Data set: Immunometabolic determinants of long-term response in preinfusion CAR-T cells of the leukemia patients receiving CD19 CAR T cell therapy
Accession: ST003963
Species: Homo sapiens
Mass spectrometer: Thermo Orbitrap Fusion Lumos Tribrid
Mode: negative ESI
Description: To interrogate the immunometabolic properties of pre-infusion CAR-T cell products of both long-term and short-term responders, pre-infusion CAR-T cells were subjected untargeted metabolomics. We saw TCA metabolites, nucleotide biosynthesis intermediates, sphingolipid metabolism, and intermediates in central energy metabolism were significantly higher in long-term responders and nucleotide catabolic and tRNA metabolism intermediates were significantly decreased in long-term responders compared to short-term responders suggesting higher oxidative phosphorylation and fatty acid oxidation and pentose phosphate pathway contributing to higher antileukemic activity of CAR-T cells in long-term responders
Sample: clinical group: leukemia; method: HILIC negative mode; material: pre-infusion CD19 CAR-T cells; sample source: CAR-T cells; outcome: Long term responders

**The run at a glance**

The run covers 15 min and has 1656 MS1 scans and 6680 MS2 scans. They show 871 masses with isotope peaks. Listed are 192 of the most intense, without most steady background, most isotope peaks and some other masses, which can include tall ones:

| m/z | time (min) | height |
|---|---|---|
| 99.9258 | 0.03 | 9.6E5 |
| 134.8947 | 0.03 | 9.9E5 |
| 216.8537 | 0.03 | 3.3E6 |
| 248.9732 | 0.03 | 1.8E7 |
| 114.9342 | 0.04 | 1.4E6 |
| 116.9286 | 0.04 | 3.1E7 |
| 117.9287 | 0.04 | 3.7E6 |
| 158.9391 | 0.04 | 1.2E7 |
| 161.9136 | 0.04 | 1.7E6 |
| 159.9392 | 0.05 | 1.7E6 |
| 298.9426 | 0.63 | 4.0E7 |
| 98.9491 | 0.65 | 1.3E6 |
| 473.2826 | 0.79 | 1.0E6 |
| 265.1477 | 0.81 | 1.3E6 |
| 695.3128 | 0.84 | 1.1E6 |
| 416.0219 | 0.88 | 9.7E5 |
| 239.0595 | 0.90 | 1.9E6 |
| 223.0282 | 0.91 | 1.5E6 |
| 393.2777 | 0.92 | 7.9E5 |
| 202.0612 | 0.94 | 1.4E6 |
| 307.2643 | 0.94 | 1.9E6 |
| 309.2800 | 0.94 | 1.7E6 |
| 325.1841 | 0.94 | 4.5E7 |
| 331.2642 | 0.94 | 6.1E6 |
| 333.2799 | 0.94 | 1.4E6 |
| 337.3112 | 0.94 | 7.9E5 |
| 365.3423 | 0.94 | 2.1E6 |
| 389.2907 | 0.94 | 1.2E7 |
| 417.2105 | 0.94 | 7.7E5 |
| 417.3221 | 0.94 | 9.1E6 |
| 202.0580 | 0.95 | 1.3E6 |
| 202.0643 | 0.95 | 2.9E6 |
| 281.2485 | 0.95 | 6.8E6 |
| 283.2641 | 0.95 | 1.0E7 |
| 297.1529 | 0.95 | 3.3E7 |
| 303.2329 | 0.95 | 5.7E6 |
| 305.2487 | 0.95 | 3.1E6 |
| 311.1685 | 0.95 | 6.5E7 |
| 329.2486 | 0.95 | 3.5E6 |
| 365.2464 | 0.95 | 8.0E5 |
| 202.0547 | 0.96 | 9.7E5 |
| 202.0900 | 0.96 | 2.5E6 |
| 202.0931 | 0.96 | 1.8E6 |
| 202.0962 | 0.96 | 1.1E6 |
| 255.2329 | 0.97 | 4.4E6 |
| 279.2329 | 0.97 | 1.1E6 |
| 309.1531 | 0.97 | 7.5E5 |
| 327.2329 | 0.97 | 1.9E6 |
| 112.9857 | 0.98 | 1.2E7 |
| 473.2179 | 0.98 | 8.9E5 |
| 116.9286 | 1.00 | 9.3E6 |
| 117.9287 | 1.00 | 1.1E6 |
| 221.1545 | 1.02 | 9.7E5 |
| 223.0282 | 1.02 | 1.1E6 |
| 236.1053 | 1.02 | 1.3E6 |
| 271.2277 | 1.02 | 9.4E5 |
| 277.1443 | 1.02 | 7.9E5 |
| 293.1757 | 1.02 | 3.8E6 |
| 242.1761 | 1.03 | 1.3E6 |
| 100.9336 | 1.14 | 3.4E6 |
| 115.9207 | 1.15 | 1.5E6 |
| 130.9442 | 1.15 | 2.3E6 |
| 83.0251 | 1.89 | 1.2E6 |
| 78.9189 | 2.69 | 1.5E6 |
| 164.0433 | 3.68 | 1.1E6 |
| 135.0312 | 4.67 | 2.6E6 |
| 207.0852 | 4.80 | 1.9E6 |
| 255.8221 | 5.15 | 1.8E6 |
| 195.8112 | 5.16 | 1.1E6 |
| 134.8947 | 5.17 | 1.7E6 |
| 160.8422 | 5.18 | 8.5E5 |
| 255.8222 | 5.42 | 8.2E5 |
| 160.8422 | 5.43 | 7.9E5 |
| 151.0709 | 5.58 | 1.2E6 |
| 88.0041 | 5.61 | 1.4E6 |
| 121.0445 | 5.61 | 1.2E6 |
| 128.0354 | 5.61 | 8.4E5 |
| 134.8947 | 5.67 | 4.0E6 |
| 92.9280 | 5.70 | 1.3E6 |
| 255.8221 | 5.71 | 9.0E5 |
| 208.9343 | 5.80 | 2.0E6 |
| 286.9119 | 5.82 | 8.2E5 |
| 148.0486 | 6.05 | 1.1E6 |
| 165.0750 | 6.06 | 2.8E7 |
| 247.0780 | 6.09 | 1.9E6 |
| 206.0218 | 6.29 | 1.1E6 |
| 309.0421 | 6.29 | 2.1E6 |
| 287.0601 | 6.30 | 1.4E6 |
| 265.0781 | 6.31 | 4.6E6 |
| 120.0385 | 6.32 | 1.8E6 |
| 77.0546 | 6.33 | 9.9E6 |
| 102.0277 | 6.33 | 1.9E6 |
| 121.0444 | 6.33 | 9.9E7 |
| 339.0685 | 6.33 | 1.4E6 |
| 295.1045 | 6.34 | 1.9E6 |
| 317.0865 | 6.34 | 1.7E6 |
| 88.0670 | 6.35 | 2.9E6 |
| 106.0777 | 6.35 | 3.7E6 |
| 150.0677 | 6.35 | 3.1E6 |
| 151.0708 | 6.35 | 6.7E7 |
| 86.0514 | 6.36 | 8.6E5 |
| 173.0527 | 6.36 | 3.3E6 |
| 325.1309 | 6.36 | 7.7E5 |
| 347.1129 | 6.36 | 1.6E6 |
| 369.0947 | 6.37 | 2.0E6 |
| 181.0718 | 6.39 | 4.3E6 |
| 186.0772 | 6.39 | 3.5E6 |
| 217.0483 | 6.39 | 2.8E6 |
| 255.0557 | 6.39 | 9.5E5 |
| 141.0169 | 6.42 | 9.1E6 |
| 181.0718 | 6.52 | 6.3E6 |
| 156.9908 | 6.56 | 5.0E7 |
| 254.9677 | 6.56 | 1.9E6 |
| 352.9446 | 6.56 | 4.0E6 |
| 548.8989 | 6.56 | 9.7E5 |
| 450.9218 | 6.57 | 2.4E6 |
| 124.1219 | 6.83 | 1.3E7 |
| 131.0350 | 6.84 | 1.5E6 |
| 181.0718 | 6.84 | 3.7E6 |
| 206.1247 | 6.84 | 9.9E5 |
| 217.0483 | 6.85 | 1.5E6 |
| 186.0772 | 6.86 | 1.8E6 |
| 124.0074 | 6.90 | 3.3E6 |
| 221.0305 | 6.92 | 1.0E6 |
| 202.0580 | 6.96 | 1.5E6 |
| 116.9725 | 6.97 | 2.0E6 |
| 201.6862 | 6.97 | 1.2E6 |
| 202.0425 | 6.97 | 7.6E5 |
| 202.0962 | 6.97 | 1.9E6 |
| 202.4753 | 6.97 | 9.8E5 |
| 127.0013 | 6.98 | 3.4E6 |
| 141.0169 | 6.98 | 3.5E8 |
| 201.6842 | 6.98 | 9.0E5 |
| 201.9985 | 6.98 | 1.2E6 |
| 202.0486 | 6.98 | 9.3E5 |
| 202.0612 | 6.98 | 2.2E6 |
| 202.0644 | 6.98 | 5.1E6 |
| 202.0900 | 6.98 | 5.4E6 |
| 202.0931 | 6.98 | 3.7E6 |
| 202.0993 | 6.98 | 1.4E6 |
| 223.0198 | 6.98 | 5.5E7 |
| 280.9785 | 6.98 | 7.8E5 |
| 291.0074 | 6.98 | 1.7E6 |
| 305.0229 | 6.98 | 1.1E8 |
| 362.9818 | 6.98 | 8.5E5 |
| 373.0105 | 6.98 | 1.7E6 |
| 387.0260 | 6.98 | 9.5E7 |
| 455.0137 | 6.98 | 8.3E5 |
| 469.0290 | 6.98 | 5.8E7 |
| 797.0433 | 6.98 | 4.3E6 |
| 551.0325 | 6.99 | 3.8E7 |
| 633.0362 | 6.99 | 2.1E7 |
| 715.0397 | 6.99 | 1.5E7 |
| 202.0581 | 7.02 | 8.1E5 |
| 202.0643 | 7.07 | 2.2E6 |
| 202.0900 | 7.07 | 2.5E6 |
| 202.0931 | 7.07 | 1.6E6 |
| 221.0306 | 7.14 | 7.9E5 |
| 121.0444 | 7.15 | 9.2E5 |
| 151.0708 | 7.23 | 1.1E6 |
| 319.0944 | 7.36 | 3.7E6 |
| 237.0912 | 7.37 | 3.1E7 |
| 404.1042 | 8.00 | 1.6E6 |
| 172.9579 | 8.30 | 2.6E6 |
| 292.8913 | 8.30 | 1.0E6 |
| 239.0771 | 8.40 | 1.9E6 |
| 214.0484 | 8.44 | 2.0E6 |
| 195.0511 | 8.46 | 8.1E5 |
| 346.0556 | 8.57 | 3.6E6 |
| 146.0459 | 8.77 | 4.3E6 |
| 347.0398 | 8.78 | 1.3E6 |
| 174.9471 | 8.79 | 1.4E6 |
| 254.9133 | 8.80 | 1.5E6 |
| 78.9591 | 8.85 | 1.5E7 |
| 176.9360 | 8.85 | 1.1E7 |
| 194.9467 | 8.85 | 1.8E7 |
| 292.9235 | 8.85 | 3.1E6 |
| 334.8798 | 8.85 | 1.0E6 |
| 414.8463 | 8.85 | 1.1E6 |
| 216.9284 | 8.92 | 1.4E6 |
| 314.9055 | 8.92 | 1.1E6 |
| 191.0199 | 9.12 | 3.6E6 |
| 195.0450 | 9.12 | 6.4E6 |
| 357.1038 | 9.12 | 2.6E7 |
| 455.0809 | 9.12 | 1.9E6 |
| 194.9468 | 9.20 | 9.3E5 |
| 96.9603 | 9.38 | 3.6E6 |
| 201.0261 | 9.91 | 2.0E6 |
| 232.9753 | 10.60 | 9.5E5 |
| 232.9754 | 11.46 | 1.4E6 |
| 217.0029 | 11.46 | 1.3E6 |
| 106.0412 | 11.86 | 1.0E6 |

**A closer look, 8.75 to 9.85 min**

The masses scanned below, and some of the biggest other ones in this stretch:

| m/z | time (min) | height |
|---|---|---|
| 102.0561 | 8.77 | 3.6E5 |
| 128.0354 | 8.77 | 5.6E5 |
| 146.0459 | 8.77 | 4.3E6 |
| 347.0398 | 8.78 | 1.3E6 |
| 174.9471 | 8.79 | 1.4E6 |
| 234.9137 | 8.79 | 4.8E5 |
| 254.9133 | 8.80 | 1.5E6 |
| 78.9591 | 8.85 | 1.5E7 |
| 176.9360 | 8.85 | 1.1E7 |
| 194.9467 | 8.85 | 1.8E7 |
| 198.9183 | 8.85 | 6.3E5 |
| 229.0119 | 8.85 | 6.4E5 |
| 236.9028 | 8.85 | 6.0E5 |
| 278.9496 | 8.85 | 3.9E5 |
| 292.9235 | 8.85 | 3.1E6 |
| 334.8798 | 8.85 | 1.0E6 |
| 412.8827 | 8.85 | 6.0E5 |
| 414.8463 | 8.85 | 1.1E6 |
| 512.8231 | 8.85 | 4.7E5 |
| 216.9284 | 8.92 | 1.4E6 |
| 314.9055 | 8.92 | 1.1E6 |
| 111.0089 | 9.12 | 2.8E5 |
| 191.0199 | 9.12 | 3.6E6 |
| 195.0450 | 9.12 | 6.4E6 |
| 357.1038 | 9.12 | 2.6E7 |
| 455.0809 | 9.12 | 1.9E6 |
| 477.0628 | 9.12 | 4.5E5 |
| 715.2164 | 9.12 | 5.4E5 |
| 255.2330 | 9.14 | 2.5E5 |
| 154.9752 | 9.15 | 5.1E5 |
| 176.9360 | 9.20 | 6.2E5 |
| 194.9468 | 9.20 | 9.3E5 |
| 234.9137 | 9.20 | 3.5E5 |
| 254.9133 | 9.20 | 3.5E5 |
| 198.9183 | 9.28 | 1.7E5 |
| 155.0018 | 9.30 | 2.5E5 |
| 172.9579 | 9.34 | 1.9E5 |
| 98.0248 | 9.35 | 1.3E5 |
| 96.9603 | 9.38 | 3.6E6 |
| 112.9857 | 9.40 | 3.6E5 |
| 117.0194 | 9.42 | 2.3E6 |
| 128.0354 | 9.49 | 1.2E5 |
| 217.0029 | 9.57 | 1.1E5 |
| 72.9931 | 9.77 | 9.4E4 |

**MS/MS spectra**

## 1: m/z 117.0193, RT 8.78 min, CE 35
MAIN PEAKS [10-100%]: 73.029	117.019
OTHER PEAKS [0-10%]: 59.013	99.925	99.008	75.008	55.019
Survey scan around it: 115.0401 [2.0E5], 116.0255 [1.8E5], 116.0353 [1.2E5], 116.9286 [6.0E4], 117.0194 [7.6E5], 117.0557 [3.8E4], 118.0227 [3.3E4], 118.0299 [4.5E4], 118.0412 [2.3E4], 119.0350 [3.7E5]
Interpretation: [M-H]- of C4H6O4; best candidate, uncertain: Succinic acid, O=C(O)CCC(=O)O.
Possible structures for C4H6O4 [M-H]- (probability): Succinic acid, O=C(O)CCC(=O)O (0.63); not listed (0.37)
Peaks: 117.019: C4H5O4- precursor; 99.008: C4H3O3- (H2O lost); 75.008: C2H3O3- (C2H2O lost); 73.029: C3H5O2- (CO2 lost); 59.013: C2H3O2- (C2H2O2 lost)

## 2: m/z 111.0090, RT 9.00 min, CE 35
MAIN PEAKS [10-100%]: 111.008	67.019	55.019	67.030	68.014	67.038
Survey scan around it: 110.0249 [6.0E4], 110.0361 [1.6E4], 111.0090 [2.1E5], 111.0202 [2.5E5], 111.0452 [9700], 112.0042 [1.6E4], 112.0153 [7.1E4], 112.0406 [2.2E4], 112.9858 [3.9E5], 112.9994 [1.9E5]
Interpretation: C5H3O3-; most likely C5H4O3 as [M-H]-. No structure assigned. The spectrum may be mixed.
Possible structures for C5H4O3 [M-H]- (probability): 3-Furoic acid, O=C(O)c1ccoc1 (0.32); 5-oxo-2H-furan-3-carbaldehyde, O=CC1=CC(=O)OC1 (0.04); not listed (0.64)
Peaks: 111.008: C5H3O3- precursor; 67.019: C4H3O- (CO2 lost); 55.019: C3H3O- (C2O2 lost)

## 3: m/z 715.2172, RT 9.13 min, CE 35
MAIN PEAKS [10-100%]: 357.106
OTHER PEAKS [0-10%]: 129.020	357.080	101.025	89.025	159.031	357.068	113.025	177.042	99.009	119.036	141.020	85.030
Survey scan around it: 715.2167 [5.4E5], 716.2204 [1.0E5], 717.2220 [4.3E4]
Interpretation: Composition C24H43O24-; not identified further. This ion alone may not settle the call.

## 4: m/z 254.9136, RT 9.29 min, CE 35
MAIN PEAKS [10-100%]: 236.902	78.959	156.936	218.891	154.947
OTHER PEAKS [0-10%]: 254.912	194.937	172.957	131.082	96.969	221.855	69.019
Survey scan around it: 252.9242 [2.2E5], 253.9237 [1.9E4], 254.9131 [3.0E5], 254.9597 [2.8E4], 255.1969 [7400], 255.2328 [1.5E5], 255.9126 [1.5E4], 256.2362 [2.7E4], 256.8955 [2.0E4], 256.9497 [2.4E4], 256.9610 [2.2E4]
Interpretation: Reads as inorganic or metal-containing ion.

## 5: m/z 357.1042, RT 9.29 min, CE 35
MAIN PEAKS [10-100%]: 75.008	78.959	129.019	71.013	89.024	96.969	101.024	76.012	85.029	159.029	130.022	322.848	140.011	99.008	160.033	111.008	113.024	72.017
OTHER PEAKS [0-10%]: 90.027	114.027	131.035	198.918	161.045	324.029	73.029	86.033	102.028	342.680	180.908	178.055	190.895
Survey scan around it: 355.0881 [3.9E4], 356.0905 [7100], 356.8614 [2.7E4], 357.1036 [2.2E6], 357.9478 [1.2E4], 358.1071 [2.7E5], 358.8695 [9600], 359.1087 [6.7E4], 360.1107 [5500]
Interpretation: [M-H]- of C12H22O12; probably Lactobionic acid, O=C(O)C(O)C(O)C(OC1OC(CO)C(O)C(O)C1O)C(O)CO or a near isomer.
Possible structures for C12H22O12 [M-H]- (probability): Lactobionic acid, O=C(O)C(O)C(O)C(OC1OC(CO)C(O)C(O)C1O)C(O)CO (0.31); melibionic acid, O=C(O)C(O)C(O)C(O)C(O)COC1OC(CO)C(O)C(O)C1O (0.08); O=C(O)C(O)C(O)C(OC1OC(O)C(CO)C(O)C1O)C(O)CO (0.04); O=C(OC1(CO)OC(CO)C(O)C1O)C(O)C(O)C(O)C(O)CO (0.04); O=C(O)C(O)C(O)C(O)C(CO)OC1OC(CO)C(O)C(O)C1O (in silico) (0.04); not listed (0.49)
Peaks: 161.045: C6H9O5-; 159.029: C6H7O5-; 140.011: C6H4O4-•; 131.035: C5H7O4-; 129.019: C5H5O4-; 113.024: C5H5O3-; 111.008: C5H3O3-; 101.024: C4H5O3-; 99.008: C4H3O3-; 89.024: C3H5O3-; 85.029: C4H5O2-; 75.008: C2H3O3-; 73.029: C3H5O2-; 71.013: C3H3O2-

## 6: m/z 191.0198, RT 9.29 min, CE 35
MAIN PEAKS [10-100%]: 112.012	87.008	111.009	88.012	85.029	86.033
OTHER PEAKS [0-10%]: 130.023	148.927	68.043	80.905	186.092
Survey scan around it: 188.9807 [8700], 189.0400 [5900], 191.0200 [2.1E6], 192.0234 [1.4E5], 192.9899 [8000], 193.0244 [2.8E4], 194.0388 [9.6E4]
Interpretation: Composition C6H7O7-; not identified further. Much of the strong signal is not assigned to this ion.

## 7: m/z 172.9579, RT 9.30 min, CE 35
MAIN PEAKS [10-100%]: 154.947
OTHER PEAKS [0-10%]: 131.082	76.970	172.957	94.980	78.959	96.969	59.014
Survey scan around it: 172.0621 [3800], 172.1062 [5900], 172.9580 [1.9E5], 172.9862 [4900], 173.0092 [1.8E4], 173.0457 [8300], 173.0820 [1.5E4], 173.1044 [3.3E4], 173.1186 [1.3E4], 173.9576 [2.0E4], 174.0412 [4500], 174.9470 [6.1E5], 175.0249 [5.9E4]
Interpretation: Reads as inorganic or metal-containing ion.

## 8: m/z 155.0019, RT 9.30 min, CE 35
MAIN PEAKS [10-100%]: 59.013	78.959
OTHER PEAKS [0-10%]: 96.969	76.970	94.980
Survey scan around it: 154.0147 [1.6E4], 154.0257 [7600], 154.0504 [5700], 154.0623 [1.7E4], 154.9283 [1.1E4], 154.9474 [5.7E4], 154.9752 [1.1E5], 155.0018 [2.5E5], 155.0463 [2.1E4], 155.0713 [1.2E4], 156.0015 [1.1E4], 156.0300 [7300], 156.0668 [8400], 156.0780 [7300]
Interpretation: Reads as inorganic or metal-containing ion. A better scan would help confirm this.

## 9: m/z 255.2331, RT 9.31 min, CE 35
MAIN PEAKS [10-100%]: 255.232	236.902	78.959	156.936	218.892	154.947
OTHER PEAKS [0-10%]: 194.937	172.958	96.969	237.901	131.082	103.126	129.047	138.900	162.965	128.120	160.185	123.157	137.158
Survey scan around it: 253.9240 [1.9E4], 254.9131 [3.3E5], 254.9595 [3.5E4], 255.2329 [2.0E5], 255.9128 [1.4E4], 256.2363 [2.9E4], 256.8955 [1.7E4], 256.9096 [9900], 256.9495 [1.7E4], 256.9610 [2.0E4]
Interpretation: Best ion formula, uncertain: C16H31O2-. Much of the strong signal is not assigned to this ion. The spectrum may be mixed.

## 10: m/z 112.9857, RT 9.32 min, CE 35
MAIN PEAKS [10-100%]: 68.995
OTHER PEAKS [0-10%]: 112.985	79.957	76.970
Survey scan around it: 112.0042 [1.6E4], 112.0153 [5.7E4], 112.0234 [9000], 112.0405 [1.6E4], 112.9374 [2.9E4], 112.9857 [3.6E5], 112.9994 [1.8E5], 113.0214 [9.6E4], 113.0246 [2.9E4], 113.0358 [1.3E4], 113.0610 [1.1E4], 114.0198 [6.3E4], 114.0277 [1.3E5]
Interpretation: [M-H]- of C2HF3O2; best candidate, uncertain: Trifluoroacetic acid, O=C(O)C(F)(F)F. The spectrum may be mixed.
Possible structures for C2HF3O2 [M-H]- (probability): Trifluoroacetic acid, O=C(O)C(F)(F)F (0.58); 2,2-difluoro-2-hydroxyacetyl fluoride, O=C(F)C(O)(F)F (0.10); 3,3,4-trifluorodioxetane, FC1OOC1(F)F (0.04); not listed (0.28)
Peaks: 112.985: C2F3O2- precursor; 68.995: CF3- (CO2 lost)

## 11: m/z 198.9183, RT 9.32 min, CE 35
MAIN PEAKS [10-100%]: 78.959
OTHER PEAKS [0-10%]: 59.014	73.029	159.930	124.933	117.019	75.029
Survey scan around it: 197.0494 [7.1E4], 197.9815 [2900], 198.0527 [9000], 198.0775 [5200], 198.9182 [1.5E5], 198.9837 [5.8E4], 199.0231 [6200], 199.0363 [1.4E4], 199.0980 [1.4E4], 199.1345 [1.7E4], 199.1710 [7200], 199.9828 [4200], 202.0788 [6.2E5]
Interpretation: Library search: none. Formula: undetermined.

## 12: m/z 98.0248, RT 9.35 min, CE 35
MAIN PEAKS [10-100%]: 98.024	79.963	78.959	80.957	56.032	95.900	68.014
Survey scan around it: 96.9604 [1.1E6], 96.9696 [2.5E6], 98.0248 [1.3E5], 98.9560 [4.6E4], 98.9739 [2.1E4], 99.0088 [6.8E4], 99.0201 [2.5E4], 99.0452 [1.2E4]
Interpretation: C4H4NO2-; most likely C4H5NO2 as [M-H]-. No structure assigned.

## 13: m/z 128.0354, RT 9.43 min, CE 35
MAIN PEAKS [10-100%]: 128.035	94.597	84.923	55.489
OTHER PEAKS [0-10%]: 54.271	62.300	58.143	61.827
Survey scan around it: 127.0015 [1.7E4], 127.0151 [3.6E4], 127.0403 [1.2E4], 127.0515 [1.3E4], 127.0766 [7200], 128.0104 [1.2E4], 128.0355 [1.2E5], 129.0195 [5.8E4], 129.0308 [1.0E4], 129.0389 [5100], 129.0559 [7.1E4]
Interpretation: Composition C5H6NO3-; not identified further. A better scan would help confirm this.

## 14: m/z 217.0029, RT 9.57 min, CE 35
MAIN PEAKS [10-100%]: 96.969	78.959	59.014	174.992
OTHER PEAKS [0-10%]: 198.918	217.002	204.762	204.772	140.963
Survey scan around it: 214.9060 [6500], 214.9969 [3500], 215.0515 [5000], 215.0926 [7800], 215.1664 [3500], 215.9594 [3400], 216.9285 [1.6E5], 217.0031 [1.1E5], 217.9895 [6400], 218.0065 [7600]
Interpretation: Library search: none. Formula candidates: C4H11O6P2-, score 0.27. By mass alone: 59.014 C2H3O2-. The spectrum may be mixed.

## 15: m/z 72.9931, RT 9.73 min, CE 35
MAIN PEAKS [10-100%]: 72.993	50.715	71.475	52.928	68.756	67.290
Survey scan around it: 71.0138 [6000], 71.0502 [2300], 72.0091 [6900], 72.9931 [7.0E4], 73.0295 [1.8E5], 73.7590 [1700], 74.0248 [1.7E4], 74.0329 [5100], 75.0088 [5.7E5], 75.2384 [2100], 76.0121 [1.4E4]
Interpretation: Composition C2HO3-; not identified further. This ion alone may not settle the call. The spectrum may be mixed.

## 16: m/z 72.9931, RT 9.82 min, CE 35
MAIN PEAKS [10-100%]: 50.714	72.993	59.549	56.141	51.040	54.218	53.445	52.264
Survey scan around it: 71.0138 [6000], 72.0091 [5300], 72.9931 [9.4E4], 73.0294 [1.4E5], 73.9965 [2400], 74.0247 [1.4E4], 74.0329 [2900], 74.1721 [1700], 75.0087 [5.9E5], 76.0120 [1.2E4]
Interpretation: Composition C2HO3-; not identified further. May be an in-source fragment. Much of the strong signal is not assigned to this ion. The spectrum may be mixed.

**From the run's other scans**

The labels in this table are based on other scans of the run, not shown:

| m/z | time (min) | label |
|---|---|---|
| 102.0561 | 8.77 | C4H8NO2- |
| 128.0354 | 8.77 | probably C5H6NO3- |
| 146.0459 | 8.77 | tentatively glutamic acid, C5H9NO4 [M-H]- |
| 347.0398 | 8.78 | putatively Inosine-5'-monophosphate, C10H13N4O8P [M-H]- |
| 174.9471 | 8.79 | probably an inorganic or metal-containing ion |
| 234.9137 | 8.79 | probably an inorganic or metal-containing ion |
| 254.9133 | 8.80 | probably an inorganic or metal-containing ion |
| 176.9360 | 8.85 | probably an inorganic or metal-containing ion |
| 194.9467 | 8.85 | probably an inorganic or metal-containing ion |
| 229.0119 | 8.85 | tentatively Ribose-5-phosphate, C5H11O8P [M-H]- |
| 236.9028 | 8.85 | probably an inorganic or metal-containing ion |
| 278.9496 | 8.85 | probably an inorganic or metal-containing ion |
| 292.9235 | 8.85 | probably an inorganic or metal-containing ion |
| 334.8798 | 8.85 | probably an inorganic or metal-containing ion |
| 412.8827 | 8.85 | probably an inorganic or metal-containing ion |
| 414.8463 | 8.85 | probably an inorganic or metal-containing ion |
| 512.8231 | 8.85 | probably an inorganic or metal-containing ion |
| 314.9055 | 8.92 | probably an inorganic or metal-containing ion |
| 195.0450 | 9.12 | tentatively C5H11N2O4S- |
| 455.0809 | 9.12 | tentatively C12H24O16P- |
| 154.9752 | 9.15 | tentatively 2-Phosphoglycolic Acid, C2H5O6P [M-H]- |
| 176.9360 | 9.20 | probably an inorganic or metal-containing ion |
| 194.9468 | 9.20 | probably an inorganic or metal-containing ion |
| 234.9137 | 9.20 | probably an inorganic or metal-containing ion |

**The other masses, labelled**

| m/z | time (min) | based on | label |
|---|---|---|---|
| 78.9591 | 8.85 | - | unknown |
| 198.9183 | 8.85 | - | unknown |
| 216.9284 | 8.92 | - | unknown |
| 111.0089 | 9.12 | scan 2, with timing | C5H3O3-, probably an in-source fragment of the molecule that gives 191.0199 (C6H7O7-) |
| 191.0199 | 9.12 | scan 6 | probably C6H7O7- (the spectrum may be mixed) |
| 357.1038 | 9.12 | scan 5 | likely Lactobionic acid or an isomer, C12H22O12 [M-H]- |
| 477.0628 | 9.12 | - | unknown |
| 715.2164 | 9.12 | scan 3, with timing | probably [2M-H]- of the molecule that gives 357.1038 (likely Lactobionic acid or an isomer) |
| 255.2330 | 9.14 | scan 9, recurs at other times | tentatively C16H31O2- (the spectrum may be mixed) (perhaps background, or a peak's tail) |
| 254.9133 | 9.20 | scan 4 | probably an inorganic or metal-containing ion |
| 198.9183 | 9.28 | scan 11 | unknown |
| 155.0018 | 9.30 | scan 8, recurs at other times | probably an inorganic or metal-containing ion (perhaps background, or a peak's tail) |
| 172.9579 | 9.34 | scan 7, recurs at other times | probably an inorganic or metal-containing ion (perhaps background, or a peak's tail) |
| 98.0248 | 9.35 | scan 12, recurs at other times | probably C4H5NO2 [M-H]- (perhaps background, or a peak's tail) |
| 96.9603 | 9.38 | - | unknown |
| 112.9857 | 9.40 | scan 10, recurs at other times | tentatively Trifluoroacetic acid, C2HF3O2 [M-H]- (the spectrum may be mixed), usually a lab contaminant (perhaps background, or a peak's tail) |
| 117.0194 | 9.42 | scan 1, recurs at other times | tentatively Succinic acid, C4H6O4 [M-H]- (perhaps background, or a peak's tail) |
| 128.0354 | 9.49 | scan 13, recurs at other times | probably C5H6NO3- (perhaps background, or a peak's tail) |
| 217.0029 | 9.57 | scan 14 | unknown |
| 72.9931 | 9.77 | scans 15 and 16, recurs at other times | probably C2HO3- (the spectrum may be mixed) (perhaps background, or a peak's tail) |

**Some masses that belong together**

- At 9.12 min, 2 masses probably come from one molecule, likely Lactobionic acid or an isomer (C12H22O12): 357.1038 [M-H]- and 715.2164 [2M-H]-.